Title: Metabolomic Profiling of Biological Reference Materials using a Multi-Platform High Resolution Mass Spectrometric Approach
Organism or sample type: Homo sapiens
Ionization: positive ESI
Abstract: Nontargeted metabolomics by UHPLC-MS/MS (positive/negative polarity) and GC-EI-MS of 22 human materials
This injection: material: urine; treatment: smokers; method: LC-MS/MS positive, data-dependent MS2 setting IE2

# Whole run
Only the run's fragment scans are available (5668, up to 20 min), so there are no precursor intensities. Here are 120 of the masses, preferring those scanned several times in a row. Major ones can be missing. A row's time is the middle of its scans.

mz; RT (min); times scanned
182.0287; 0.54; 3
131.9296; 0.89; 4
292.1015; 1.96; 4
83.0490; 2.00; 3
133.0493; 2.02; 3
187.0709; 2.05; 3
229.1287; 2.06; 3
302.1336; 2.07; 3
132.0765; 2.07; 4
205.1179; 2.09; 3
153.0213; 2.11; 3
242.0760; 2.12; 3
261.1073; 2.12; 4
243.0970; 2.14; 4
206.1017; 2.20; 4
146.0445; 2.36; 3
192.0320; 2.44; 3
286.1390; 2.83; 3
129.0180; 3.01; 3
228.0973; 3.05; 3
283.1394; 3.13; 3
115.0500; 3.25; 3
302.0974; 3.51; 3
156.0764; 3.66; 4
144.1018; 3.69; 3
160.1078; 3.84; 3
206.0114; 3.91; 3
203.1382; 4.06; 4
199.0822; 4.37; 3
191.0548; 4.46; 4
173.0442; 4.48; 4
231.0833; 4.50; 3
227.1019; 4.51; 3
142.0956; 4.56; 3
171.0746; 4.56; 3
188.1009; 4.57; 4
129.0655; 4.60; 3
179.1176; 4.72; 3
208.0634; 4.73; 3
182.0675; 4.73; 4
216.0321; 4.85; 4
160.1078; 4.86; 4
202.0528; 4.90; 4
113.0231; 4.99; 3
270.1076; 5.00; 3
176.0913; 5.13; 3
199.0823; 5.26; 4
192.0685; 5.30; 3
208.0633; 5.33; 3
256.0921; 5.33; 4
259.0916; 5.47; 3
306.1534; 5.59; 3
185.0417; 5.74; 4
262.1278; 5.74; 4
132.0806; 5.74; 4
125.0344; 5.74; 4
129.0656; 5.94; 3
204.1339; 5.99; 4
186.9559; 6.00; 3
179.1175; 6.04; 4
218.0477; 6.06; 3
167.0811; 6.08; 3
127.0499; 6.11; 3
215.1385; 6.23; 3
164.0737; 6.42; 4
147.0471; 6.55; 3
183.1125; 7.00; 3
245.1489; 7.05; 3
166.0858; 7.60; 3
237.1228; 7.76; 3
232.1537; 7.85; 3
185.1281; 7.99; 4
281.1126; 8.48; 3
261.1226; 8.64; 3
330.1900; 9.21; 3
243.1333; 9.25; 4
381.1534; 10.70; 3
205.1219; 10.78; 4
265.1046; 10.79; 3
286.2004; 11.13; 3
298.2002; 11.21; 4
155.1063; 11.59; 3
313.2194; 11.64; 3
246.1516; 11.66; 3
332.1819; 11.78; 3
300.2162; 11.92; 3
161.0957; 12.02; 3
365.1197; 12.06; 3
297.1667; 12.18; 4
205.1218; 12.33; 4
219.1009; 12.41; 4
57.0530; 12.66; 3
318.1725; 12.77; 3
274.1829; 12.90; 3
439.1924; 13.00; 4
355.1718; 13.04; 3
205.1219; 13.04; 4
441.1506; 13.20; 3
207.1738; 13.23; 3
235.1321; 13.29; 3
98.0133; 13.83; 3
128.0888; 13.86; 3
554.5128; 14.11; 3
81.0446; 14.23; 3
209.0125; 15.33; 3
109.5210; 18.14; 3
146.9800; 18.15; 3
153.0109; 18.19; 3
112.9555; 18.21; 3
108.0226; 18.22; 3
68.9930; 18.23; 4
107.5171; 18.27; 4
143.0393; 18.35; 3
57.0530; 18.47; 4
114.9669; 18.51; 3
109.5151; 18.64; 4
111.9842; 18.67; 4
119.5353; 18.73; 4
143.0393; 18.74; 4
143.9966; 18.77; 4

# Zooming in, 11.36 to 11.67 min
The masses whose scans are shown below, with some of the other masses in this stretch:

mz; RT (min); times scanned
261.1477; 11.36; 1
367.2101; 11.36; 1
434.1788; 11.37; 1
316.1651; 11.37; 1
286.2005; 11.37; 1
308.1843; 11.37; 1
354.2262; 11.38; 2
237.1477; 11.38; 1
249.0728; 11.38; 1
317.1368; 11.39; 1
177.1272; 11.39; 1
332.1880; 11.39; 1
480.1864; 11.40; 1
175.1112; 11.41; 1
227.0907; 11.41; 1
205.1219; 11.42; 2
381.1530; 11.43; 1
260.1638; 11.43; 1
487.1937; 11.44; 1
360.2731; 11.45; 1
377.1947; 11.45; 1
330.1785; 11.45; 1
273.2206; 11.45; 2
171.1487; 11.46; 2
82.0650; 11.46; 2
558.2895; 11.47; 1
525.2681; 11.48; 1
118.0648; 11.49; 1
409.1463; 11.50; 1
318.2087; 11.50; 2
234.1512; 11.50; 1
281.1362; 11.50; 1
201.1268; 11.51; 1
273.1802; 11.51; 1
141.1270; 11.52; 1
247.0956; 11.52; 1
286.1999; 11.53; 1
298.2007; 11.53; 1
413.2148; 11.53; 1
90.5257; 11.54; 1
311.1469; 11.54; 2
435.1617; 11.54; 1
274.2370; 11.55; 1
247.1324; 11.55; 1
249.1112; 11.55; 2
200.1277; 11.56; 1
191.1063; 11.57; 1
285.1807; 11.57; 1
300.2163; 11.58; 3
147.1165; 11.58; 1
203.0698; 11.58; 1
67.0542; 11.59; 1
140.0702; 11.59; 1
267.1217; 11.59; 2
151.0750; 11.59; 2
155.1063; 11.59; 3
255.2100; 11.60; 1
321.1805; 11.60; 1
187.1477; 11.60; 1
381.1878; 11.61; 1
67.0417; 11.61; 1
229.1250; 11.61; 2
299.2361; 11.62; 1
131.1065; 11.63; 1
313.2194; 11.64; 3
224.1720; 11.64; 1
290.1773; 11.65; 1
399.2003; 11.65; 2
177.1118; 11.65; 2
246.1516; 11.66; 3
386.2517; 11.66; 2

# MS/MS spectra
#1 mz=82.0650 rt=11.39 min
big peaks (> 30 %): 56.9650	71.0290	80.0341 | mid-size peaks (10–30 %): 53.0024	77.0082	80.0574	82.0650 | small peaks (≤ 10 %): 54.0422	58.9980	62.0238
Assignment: The ion is C5H8N+. This ion alone may not settle the call. Some main peaks are unassigned, so the spectrum may be mixed.

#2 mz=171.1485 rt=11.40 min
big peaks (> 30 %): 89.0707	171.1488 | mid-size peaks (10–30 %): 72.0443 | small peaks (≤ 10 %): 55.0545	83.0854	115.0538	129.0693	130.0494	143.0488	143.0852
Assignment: Ion C9H19N2O+, likely [M+H]+ of C9H18N2O; structure open.
Assigned peaks:
171.1488 C9H19N2O+ precursor
89.0707 C3H9N2O+
83.0854 C6H11+
72.0443 C3H6NO+
55.0545 C4H7+
Ranked candidates for C9H18N2O [M+H]+:
3-Cyclohexyl-1,1-dimethylurea, CN(C)C(=O)NC1CCCCC1: 0.36
other: 0.64

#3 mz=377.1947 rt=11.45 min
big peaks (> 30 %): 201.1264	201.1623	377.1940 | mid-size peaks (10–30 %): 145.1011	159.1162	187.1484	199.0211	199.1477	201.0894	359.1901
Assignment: Tentative composition C21H29O6+.
Assigned peaks:
377.1940 C21H29O6+ precursor
201.1264 C14H17O+
199.1477 C15H19+
187.1484 C14H19+
159.1162 C12H15+
145.1011 C11H13+

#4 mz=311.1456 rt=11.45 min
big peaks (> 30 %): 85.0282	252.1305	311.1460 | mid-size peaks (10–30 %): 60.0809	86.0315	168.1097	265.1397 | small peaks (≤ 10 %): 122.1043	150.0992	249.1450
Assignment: Precursor loses CH2O2 to 265.1397. Low-mass fragments fit 85.0282 C4H5O2+, 60.0809 C3H10N+. Often a marker: 85.0282 (the acylcarnitine marker); isomers are possible.

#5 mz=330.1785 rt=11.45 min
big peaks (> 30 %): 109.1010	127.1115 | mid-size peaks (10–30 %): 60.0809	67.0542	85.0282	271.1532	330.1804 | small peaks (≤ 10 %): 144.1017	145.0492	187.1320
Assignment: Low-mass fragments fit 127.1115 C8H15O+, 109.1010 C8H13+, 85.0282 C4H5O2+, 67.0542 C5H7+, 60.0809 C3H10N+.

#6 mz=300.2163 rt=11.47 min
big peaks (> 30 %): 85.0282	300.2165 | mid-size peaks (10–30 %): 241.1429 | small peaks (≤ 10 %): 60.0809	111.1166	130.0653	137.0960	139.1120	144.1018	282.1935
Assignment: Lipid: CAR 9:1 (C16H29NO4, [M+H]+).
Assigned peaks:
300.2165 C16H30NO4+ precursor
241.1429 C13H21O4+
144.1018 C7H14NO2+
139.1120 C9H15O+
137.0960 C9H13O+
130.0653 C9H8N+
111.1166 C8H15+
85.0282 C4H5O2+
60.0809 C3H10N+

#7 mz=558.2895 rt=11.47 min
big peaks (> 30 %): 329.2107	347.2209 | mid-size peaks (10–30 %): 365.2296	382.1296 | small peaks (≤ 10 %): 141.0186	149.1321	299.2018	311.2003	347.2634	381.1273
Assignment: Ion C27H44NO11+, likely [M+NH4]+ of C27H40O11; structure open. This ion alone may not settle the call.
Assigned peaks:
347.2209 C21H31O4+
329.2107 C21H29O3+
149.1321 C11H17+
141.0186 C6H5O4+

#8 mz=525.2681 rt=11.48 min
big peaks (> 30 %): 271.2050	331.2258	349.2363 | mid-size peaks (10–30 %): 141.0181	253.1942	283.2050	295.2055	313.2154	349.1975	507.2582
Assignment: Ion C27H41O10+, likely [M+H]+ of C27H40O10; structure open. Likely class: Steroids and steroid derivatives.
Assigned peaks:
507.2582 C27H39O9+
349.2363 C21H33O4+
331.2258 C21H31O3+
313.2154 C21H29O2+
295.2055 C21H27O+
283.2050 C20H27O+
271.2050 C19H27O+
253.1942 C19H25+
141.0181 C6H5O4+
Ranked candidates for C27H42O11 [M+H-H2O]+:
Cortolone-3-glucuronide, CC12CC(OC3OC(C(=O)O)C(O)C(O)C3O)CCC1CCC1C2C(=O)CC2(C)C1CCC2(O)C(O)CO: 0.10
other: 0.90

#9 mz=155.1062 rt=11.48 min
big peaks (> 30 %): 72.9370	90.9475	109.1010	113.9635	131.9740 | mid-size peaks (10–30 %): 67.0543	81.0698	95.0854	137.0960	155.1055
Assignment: Ion C9H15O2+, likely [M+H]+ of C9H14O2; structure open. Some main peaks are unassigned, so the spectrum may be mixed.

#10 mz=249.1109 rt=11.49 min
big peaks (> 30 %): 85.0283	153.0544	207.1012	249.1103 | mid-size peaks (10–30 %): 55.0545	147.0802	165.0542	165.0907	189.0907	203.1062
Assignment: The ion is C14H17O4+.
Assigned peaks:
249.1103 C14H17O4+ precursor
207.1012 C12H15O3+
203.1062 C13H15O2+
189.0907 C12H13O2+
165.0907 C10H13O2+
165.0542 C9H9O3+
153.0544 C8H9O3+
147.0802 C10H11O+
85.0283 C4H5O2+
55.0545 C4H7+

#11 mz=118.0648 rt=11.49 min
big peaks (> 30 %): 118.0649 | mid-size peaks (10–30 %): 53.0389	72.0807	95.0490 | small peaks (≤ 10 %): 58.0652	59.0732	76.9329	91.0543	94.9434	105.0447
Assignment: The ion is C8H8N+.

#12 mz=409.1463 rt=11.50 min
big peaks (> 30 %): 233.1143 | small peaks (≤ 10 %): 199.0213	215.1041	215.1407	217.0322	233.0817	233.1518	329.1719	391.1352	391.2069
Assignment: Ion C18H26NaO9+, likely [M+Na]+ of C18H26O9; structure open.
Assigned peaks:
233.1518 C13H22NaO2+
233.1143 C12H18NaO3+

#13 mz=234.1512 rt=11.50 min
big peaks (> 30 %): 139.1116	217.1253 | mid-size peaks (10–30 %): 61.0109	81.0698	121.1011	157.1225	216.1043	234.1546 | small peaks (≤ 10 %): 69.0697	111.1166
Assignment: Formula candidates: C11H24NO2S+ 0.83. Top candidate: [M+H]+ of C11H23NO2S. Assuming C11H24NO2S+: peaks explained: 217.1253 C11H21O2S+, 157.1225 C9H17O2+, 139.1116 C9H15O+, 121.1011 C9H13+, 111.1166 C8H15+, 81.0698 C6H9+, 69.0697 C5H9+, 61.0109 C2H5S+. Precursor loses NH3 to 217.1253.

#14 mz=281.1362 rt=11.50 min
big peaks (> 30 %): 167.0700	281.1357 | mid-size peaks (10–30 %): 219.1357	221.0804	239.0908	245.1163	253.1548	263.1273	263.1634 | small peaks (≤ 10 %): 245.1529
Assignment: Precursor loses 2 H2O to 245.1163.

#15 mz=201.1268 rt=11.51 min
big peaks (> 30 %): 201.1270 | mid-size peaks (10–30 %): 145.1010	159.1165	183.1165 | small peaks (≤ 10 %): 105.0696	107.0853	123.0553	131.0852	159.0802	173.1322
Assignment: The ion is C14H17O+.
Assigned peaks:
201.1270 C14H17O+ precursor
183.1165 C14H15+
173.1322 C13H17+
159.1165 C12H15+
159.0802 C11H11O+
145.1010 C11H13+
131.0852 C10H11+
107.0853 C8H11+
105.0696 C8H9+

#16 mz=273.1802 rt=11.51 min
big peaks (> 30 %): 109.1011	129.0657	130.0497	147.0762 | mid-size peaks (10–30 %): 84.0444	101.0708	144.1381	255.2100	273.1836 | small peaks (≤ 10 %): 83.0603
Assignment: [M+H]+ of C13H24N2O4; best candidate, uncertain: N-octanoylglutamine, CCCCCCCC(=O)NC(CCC(N)=O)C(=O)O. Likely class: Carboxylic acids and derivatives.
Assigned peaks:
273.1836 C13H25N2O4+ precursor
147.0762 C5H11N2O3+
144.1381 C8H18NO+
130.0497 C5H8NO3+
129.0657 C5H9N2O2+
109.1011 C8H13+
101.0708 C4H9N2O+
84.0444 C4H6NO+
83.0603 C4H7N2+
Ranked candidates for C13H24N2O4 [M+H]+:
N-octanoylglutamine, CCCCCCCC(=O)NC(CCC(N)=O)C(=O)O: 0.63
other: 0.37

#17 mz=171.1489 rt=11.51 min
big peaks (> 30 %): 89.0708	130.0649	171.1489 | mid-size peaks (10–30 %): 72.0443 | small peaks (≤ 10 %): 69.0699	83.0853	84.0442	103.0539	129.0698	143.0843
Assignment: The ion is C9H19N2O+. A better scan would help confirm this.

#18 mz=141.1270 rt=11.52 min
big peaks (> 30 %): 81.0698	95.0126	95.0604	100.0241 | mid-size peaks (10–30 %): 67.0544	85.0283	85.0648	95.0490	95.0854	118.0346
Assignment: The ion is C9H17O+.

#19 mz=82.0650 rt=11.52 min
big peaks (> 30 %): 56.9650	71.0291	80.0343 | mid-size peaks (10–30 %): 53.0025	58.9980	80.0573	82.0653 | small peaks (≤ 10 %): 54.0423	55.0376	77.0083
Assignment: The ion is C5H8N+. This ion alone may not settle the call. Some main peaks are unassigned, so the spectrum may be mixed.

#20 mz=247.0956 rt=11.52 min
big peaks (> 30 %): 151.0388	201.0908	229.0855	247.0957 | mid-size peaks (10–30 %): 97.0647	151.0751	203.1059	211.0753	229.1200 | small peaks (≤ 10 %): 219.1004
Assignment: The ion is C14H15O4+.
Assigned peaks:
247.0957 C14H15O4+ precursor
229.0855 C14H13O3+
219.1004 C13H15O3+
211.0753 C14H11O2+
203.1059 C13H15O2+
201.0908 C13H13O2+
151.0751 C9H11O2+
151.0388 C8H7O3+
97.0647 C6H9O+

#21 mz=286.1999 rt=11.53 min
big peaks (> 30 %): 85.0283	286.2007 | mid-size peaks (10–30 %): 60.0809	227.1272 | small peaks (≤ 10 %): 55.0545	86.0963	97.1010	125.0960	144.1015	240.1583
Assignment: The ion is C15H28NO4+. Likely class: Fatty Acyls.
Assigned peaks:
286.2007 C15H28NO4+ precursor
227.1272 C12H19O4+
97.1010 C7H13+
85.0283 C4H5O2+
60.0809 C3H10N+

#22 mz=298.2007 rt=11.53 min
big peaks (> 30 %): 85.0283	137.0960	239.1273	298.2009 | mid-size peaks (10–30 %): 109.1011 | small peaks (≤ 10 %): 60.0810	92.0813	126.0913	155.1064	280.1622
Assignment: CAR 9:2, C16H27NO4, [M+H]+; acylcarnitine by its class-specific fragments.
Assigned peaks:
298.2009 C16H28NO4+ precursor
239.1273 C13H19O4+
155.1064 C9H15O2+
137.0960 C9H13O+
126.0913 C7H12NO+
109.1011 C8H13+
85.0283 C4H5O2+
60.0810 C3H10N+

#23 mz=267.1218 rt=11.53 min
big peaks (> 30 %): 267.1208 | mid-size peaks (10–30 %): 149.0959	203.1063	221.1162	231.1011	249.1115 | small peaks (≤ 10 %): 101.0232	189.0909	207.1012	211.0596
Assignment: Tentative composition C14H19O5+.
Assigned peaks:
267.1208 C14H19O5+ precursor
249.1115 C14H17O4+
231.1011 C14H15O3+
221.1162 C13H17O3+
211.0596 C10H11O5+
207.1012 C12H15O3+
203.1063 C13H15O2+
189.0909 C12H13O2+
149.0959 C10H13O+
101.0232 C4H5O3+

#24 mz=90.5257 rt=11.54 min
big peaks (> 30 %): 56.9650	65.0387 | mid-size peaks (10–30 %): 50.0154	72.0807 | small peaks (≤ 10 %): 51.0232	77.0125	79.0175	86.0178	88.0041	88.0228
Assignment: Unknown.

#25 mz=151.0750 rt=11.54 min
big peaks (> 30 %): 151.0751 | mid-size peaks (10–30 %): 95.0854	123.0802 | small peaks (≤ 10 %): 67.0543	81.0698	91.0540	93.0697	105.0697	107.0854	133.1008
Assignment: The ion is C9H11O2+.
Assigned peaks:
151.0751 C9H11O2+ precursor
123.0802 C8H11O+
107.0854 C8H11+
105.0697 C8H9+
95.0854 C7H11+
93.0697 C7H9+
91.0540 C7H7+
81.0698 C6H9+
67.0543 C5H7+

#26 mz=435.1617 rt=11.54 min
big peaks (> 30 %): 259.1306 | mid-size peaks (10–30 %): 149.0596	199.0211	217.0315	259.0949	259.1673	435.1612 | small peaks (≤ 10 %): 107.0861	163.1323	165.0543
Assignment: Precursor loses C6H8O6 to 259.1306.

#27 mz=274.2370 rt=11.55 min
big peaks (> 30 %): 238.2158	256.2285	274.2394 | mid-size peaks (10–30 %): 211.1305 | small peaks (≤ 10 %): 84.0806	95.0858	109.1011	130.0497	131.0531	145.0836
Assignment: Precursor loses 2 H2O to 238.2158. Low-mass fragments fit 84.0806 C5H10N+.

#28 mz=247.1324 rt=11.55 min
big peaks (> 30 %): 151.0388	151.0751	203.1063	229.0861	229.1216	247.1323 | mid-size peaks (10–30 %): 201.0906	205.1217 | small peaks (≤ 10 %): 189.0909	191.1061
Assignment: The ion is C15H19O3+. Likely class: Benzopyrans.
Assigned peaks:
247.1323 C15H19O3+ precursor
229.1216 C15H17O2+
205.1217 C13H17O2+
203.1063 C13H15O2+
201.0906 C13H13O2+
191.1061 C12H15O2+
189.0909 C12H13O2+
151.0751 C9H11O2+
151.0388 C8H7O3+

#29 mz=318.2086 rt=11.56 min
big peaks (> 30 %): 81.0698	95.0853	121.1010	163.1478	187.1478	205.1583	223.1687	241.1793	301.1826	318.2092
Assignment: Ion C16H32NO3S+, likely [M+NH4]+ of C16H28O3S; structure open.
Assigned peaks:
318.2092 C16H32NO3S+ precursor
301.1826 C16H29O3S+
241.1793 C14H25O3+
223.1687 C14H23O2+
205.1583 C14H21O+
187.1478 C14H19+
163.1478 C12H19+
121.1010 C9H13+
95.0853 C7H11+
81.0698 C6H9+

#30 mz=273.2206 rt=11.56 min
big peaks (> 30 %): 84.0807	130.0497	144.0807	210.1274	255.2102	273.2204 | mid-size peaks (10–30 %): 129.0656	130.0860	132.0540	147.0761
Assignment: Precursor loses H2O to 255.2102.

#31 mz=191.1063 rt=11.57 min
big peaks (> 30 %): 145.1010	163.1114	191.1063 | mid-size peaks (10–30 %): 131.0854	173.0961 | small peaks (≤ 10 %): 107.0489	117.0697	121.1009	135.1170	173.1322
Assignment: The ion is C12H15O2+.
Assigned peaks:
191.1063 C12H15O2+ precursor
173.0961 C12H13O+
163.1114 C11H15O+
145.1010 C11H13+
135.1170 C10H15+
131.0854 C10H11+
121.1009 C9H13+
117.0697 C9H9+
107.0489 C7H7O+
Ranked candidates:
CCC=Cc1oc(O)c2c1CCC=C2 as [M+H]+: 0.09
O=C1CC2CCC(=O)C2CC=CCCO1 as [M+H-H2O]+: 0.05
O=C(O)CCCCCCC1=CC=CC1=O as [M+H-H2O]+ (in silico): 0.04
other: 0.82

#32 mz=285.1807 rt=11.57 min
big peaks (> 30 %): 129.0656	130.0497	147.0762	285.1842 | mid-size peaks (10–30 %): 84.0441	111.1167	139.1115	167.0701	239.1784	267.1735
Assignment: Low-mass fragments fit 147.0762 C5H11N2O3+, 139.1115 C9H15O+, 130.0497 C5H8NO3+, 129.0656 C5H9N2O2+, 111.1167 C8H15+, 84.0441 C4H6NO+.

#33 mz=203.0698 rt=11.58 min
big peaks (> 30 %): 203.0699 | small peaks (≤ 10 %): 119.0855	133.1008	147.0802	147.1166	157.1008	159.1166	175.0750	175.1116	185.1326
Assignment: Tentative composition C12H11O3+.

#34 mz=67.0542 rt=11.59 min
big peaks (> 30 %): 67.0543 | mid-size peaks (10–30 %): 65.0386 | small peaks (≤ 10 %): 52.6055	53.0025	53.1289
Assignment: The ion is C5H7+. May be an in-source fragment.

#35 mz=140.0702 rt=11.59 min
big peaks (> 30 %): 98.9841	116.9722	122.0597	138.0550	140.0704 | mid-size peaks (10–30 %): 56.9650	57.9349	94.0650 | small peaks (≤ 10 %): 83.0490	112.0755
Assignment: The ion is C7H10NO2+.

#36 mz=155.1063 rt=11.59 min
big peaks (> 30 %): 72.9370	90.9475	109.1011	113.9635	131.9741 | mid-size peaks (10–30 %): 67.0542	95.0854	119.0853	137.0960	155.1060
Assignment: Ion C9H15O2+, likely [M+H]+ of C9H14O2; structure open. Some main peaks are unassigned, so the spectrum may be mixed.

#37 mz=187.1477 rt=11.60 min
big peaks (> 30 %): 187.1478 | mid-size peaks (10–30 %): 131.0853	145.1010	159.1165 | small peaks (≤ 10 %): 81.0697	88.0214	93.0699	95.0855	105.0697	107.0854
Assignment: The ion is C14H19+.
Assigned peaks:
187.1478 C14H19+ precursor
159.1165 C12H15+
145.1010 C11H13+
131.0853 C10H11+
107.0854 C8H11+
105.0697 C8H9+
95.0855 C7H11+
93.0699 C7H9+
81.0697 C6H9+

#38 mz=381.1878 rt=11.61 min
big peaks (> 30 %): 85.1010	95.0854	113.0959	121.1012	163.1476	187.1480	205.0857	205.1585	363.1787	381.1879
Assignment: Low-mass fragments fit 163.1476 C12H19+, 121.1012 C9H13+, 113.0959 C7H13O+, 95.0854 C7H11+, 85.1010 C6H13+.

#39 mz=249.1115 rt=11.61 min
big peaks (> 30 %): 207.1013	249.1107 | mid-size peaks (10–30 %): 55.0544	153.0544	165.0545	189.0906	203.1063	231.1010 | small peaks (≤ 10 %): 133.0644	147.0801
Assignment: The ion is C14H17O4+.
Assigned peaks:
249.1107 C14H17O4+ precursor
231.1010 C14H15O3+
207.1013 C12H15O3+
203.1063 C13H15O2+
189.0906 C12H13O2+
165.0545 C9H9O3+
153.0544 C8H9O3+
147.0801 C10H11O+
133.0644 C9H9O+
55.0544 C4H7+

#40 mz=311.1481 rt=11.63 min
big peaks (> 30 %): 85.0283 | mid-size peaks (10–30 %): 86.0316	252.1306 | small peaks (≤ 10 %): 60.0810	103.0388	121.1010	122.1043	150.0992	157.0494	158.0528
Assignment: Tentative composition C16H23O6+. This ion alone may not settle the call.
Assigned peaks:
157.0494 C7H9O4+
121.1010 C9H13+
103.0388 C4H7O3+
85.0283 C4H5O2+

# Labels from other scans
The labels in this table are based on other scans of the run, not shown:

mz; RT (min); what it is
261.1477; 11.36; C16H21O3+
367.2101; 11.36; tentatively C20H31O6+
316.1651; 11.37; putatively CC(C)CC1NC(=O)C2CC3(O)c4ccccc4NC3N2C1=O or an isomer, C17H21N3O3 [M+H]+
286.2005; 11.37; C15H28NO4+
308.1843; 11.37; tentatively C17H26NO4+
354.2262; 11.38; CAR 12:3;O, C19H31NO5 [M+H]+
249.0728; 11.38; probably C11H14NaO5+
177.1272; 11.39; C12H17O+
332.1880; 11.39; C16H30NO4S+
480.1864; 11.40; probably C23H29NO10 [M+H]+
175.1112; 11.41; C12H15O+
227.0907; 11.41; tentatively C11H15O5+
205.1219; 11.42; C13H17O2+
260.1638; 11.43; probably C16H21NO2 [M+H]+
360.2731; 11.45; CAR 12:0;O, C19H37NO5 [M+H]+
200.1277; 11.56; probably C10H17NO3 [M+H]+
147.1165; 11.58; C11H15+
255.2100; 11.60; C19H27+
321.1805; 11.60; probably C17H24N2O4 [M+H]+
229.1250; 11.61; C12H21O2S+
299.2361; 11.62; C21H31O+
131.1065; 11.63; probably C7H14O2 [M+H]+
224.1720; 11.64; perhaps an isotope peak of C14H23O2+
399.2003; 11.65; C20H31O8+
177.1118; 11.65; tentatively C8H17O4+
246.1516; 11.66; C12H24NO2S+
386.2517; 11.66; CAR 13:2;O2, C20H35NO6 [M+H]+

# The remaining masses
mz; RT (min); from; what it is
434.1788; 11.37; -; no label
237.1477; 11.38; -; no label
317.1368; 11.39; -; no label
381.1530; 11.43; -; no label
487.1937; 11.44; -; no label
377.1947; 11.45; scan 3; tentatively C21H29O6+
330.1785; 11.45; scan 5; no label
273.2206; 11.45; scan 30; no label
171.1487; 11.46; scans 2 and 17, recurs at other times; probably C9H18N2O [M+H]+ (perhaps background, or a peak's tail)
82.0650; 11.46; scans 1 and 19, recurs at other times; probably C5H8N+ (the spectrum may be mixed) (perhaps background, or a peak's tail)
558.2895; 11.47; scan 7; probably C27H40O11 [M+NH4]+
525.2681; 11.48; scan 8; probably C27H40O10 [M+H]+
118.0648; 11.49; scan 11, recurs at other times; probably C8H8N+ (perhaps background, or a peak's tail)
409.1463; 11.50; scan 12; probably C18H26O9 [M+Na]+
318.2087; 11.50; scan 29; probably C16H28O3S [M+NH4]+
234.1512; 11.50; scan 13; no label
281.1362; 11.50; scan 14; no label
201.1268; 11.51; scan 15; C14H17O+
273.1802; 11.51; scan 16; tentatively N-octanoylglutamine, C13H24N2O4 [M+H]+
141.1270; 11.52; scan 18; probably C9H17O+
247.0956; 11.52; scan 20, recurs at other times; C14H15O4+ (perhaps background, or a peak's tail)
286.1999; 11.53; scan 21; C15H28NO4+
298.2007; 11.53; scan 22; CAR 9:2, C16H27NO4 [M+H]+
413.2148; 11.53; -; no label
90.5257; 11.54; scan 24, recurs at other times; no label (perhaps background, or a peak's tail)
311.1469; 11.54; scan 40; tentatively C16H23O6+
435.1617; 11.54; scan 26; no label
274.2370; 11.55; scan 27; no label
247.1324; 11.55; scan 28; C15H19O3+
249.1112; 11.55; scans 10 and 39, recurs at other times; C14H17O4+ (perhaps background, or a peak's tail)
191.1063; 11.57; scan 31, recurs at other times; C12H15O2+ (perhaps background, or a peak's tail)
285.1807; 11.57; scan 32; no label
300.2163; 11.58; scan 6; CAR 9:1, C16H29NO4 [M+H]+
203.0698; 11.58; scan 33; tentatively C12H11O3+
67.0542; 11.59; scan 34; probably C5H7+
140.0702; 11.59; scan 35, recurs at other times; probably C7H10NO2+ (perhaps background, or a peak's tail)
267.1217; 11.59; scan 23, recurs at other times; tentatively C14H19O5+ (perhaps background, or a peak's tail)
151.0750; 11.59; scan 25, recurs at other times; C9H11O2+ (perhaps background, or a peak's tail)
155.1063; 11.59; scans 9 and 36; probably C9H14O2 [M+H]+ (the spectrum may be mixed)
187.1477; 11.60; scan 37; C14H19+
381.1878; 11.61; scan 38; no label
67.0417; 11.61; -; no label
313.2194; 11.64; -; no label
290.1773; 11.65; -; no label